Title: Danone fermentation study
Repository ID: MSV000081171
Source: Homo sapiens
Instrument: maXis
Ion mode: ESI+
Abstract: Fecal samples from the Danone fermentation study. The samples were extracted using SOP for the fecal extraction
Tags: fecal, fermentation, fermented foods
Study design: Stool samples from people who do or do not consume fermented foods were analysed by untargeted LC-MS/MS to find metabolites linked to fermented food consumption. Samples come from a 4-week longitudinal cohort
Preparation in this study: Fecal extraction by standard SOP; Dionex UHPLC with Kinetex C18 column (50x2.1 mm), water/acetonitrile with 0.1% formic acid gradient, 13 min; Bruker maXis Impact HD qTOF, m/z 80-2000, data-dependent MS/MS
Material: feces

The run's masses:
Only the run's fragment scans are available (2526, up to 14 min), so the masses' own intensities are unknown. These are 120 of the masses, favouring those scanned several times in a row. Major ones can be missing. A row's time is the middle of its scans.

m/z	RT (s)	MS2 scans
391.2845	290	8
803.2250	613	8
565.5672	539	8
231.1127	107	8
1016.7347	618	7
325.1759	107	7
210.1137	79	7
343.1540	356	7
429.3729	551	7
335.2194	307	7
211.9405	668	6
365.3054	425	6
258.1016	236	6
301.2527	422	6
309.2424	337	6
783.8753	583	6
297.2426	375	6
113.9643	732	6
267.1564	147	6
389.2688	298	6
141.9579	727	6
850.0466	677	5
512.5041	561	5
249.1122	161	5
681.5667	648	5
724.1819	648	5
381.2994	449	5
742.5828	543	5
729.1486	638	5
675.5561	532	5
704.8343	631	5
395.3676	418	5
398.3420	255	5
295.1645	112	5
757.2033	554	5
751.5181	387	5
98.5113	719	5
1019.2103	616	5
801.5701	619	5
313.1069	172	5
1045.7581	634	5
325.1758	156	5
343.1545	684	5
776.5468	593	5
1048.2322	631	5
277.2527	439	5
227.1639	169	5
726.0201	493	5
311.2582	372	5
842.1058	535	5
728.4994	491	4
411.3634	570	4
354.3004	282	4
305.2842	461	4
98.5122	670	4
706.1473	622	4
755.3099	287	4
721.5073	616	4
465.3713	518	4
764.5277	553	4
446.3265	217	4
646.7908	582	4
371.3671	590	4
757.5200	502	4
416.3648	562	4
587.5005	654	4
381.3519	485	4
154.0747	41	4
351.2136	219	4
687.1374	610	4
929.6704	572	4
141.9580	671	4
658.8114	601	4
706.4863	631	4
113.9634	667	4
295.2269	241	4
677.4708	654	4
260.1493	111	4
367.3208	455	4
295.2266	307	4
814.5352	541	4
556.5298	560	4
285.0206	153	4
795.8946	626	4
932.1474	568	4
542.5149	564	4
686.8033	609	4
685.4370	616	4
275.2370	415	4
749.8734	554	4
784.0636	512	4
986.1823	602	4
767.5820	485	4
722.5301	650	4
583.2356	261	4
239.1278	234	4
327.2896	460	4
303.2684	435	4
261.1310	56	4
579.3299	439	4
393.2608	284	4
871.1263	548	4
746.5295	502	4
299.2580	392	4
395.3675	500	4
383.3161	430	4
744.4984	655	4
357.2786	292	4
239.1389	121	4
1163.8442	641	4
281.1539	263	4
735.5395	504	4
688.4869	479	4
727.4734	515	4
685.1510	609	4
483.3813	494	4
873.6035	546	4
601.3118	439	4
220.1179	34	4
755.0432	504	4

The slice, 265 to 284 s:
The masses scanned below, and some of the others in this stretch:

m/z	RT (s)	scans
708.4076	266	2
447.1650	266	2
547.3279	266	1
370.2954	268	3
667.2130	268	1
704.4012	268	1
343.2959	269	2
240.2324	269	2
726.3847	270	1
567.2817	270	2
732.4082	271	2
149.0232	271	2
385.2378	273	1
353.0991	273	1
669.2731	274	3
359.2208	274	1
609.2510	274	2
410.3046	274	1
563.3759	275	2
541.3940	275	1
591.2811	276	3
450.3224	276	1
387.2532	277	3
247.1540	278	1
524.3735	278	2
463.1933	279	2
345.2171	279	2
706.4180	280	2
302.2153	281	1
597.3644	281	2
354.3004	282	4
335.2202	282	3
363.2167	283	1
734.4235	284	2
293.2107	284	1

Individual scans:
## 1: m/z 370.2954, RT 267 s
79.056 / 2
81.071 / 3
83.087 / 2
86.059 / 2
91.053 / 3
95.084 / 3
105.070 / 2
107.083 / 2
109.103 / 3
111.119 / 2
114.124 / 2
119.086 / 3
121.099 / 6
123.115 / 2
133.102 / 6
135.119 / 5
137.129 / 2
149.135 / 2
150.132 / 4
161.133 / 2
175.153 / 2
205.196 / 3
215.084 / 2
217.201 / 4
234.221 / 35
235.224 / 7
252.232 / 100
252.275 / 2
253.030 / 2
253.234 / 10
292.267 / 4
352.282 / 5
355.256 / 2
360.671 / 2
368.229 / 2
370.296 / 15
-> The ion is C21H40NO4+. A better scan would help confirm this.

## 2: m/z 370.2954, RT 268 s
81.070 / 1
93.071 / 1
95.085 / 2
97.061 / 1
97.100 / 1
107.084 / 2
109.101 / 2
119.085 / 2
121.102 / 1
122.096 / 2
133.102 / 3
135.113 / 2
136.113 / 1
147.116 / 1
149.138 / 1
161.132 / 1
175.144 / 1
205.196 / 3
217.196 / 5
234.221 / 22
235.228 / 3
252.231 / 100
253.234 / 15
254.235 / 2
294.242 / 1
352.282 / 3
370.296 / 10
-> The ion is C21H40NO4+.

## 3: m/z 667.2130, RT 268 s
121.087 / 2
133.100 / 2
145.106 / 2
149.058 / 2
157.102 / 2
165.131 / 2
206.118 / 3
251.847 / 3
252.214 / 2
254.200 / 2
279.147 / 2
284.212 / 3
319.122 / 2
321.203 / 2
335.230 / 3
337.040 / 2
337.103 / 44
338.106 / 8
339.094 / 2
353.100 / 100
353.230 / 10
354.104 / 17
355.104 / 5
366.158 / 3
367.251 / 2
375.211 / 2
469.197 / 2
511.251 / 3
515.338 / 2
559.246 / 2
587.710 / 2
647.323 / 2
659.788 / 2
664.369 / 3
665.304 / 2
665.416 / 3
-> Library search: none. Candidate ion formulas, none certain: C33H35N2O13+, score 0.13.

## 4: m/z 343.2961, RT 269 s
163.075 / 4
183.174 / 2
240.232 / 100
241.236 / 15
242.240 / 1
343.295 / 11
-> The ion is C19H39N2O3+. Class: Carboxylic acids and derivatives.

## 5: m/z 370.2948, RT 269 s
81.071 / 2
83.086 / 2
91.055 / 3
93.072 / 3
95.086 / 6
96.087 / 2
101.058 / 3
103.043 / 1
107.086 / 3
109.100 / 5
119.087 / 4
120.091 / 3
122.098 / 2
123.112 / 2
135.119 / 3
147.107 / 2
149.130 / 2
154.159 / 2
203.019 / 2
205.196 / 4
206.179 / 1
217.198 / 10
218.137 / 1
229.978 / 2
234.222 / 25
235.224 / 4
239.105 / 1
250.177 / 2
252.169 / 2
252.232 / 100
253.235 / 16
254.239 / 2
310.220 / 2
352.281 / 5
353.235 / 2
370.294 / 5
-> The ion is C21H40NO4+.

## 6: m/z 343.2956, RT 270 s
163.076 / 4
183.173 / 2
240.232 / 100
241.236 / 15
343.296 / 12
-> The ion is C19H39N2O3+.

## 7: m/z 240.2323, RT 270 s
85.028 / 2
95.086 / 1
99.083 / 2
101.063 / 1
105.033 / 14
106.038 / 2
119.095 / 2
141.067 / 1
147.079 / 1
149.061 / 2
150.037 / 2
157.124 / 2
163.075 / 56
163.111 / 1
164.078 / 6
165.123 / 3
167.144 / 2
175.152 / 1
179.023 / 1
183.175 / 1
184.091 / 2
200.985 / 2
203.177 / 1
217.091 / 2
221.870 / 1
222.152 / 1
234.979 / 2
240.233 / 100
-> Best ion formula, uncertain: C15H30NO+. Possibly formed in the source.

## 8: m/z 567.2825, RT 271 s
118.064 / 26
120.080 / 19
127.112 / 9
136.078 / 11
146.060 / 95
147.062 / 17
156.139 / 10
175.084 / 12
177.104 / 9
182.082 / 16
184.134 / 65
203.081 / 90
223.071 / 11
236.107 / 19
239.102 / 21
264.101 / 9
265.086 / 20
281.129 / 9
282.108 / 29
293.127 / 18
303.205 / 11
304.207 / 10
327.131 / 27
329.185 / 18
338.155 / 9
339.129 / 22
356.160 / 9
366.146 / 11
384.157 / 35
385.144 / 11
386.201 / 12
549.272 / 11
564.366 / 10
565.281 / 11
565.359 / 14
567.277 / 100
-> Best ion formula, uncertain: C30H39N4O7+.

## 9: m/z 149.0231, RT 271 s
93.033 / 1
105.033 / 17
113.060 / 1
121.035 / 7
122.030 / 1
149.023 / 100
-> The ion is C8H5O3+.

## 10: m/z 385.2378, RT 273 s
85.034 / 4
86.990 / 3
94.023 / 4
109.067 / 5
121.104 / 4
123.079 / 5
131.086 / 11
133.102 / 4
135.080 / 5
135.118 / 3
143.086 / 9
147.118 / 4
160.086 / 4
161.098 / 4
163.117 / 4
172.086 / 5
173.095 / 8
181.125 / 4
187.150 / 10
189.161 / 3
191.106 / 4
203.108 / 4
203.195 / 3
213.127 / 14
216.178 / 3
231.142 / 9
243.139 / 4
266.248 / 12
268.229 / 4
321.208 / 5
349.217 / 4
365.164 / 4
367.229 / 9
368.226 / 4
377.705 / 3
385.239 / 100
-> Likely formula C24H32O4 ([M+H]+, ion C24H33O4+).

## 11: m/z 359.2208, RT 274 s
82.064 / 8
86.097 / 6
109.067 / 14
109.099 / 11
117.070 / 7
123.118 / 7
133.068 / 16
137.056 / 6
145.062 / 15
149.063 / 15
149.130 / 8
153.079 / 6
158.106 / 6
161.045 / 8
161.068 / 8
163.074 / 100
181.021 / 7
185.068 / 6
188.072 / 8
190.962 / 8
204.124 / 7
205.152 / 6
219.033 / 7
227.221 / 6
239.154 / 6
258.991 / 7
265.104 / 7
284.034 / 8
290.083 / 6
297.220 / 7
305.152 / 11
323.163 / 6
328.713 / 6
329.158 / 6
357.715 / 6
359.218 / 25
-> Best ion formula, uncertain: C22H31O4+.
Possible structures for C22H30O4 [M+H]+ (probability): 0.18 C=CC(OC(=O)C1C(C=C(C)C)C1(C)C)c1ccc(OCC)c(OC)c1; 0.82 other

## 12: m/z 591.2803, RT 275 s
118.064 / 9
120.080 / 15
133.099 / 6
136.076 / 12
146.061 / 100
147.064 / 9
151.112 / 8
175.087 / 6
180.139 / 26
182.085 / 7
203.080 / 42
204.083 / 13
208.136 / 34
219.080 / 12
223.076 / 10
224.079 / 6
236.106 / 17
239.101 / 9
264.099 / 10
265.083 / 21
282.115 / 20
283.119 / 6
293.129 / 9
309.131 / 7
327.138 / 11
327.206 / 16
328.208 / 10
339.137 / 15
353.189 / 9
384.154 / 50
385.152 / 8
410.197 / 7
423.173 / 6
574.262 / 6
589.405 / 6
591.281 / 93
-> Best ion formula, uncertain: C32H39N4O7+.

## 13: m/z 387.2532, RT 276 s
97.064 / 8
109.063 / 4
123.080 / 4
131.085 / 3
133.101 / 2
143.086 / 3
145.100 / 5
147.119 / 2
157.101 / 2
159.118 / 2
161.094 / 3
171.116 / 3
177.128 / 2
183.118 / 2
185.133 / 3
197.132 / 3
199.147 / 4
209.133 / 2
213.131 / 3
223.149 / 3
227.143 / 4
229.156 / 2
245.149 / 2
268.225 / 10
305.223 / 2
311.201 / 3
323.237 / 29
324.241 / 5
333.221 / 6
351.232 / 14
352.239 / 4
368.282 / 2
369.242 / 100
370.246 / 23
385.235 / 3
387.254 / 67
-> The ion is C24H35O4+.

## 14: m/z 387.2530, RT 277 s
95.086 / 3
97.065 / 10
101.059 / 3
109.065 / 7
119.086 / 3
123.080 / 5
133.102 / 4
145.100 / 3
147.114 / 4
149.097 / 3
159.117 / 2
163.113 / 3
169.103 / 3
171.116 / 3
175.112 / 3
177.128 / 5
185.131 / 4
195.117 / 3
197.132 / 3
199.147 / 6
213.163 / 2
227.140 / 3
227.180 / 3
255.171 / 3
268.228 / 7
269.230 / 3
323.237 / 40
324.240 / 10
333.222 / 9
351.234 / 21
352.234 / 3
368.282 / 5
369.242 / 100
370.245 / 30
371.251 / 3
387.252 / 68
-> Tentatively 3,12-Dioxochol-4-en-24-oic Acid, CC(CCC(=O)O)C1CCC2C3CCC4=CC(=O)CCC4(C)C3CC(=O)C12C or a related isomer (C24H34O4, [M+H]+). Class: Steroids and steroid derivatives.
Possible structures for C24H34O4 [M+H]+ (probability): 0.40 3,12-Dioxochol-4-en-24-oic Acid, CC(CCC(=O)O)C1CCC2C3CCC4=CC(=O)CCC4(C)C3CC(=O)C12C; 0.03 CC12CCC(=O)C=C1CCC1C2CCC2(C)C1C1CCC1C2(O)CCC(=O)O; 0.57 other

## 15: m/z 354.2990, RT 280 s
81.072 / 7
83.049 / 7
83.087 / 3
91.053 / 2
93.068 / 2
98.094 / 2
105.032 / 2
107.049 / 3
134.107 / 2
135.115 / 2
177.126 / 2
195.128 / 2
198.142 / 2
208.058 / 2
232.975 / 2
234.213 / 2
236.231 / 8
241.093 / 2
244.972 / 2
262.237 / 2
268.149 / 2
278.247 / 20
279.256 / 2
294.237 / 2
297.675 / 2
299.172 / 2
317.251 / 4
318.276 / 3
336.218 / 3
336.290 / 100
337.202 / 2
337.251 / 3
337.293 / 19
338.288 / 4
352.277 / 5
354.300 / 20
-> Likely formula C21H39NO3 ([M+H]+, ion C21H40NO3+). A better scan would help confirm this.

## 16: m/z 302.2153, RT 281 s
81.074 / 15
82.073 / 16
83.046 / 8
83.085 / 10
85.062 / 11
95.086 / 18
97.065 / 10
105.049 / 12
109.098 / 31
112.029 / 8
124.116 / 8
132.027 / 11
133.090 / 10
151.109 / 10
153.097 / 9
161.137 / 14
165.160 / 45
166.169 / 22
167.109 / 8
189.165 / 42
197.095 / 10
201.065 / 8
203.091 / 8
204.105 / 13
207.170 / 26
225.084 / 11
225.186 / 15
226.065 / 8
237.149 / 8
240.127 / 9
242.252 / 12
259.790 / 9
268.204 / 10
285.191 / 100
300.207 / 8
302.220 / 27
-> The ion is C16H32NO2S+. A better scan would help confirm this.

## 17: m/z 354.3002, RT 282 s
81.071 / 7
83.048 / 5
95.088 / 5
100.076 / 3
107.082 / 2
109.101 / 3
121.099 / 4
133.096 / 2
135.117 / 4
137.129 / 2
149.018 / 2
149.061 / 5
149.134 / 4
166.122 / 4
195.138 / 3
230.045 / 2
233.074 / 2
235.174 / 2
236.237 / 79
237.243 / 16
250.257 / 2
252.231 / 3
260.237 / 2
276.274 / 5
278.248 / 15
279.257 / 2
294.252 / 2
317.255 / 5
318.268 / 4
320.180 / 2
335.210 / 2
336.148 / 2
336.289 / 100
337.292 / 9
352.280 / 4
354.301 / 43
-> Likely formula C21H39NO3 ([M+H]+, ion C21H40NO3+).

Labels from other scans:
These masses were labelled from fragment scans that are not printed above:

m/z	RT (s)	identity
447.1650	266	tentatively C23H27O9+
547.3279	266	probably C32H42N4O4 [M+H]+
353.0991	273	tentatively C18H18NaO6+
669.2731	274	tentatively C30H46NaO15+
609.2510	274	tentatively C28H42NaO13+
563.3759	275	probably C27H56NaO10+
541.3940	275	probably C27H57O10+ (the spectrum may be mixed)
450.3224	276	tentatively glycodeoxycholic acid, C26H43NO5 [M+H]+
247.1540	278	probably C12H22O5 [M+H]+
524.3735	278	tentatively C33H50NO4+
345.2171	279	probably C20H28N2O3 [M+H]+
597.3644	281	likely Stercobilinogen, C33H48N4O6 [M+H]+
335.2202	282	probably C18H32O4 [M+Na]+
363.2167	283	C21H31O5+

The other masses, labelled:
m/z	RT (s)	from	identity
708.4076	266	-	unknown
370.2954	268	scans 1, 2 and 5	probably C21H40NO4+
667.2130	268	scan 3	unknown
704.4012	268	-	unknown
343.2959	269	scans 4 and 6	C19H39N2O3+
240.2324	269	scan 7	tentatively C15H30NO+
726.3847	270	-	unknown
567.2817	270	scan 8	tentatively C30H39N4O7+
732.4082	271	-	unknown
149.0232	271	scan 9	C8H5O3+
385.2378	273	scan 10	probably C24H32O4 [M+H]+
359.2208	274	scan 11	tentatively C22H31O4+
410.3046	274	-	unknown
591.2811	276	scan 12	tentatively C32H39N4O7+
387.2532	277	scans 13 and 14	tentatively 3,12-Dioxochol-4-en-24-oic Acid or an isomer, C24H34O4 [M+H]+
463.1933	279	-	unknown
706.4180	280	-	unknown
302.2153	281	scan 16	probably C16H32NO2S+
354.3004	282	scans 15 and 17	probably C21H39NO3 [M+H]+
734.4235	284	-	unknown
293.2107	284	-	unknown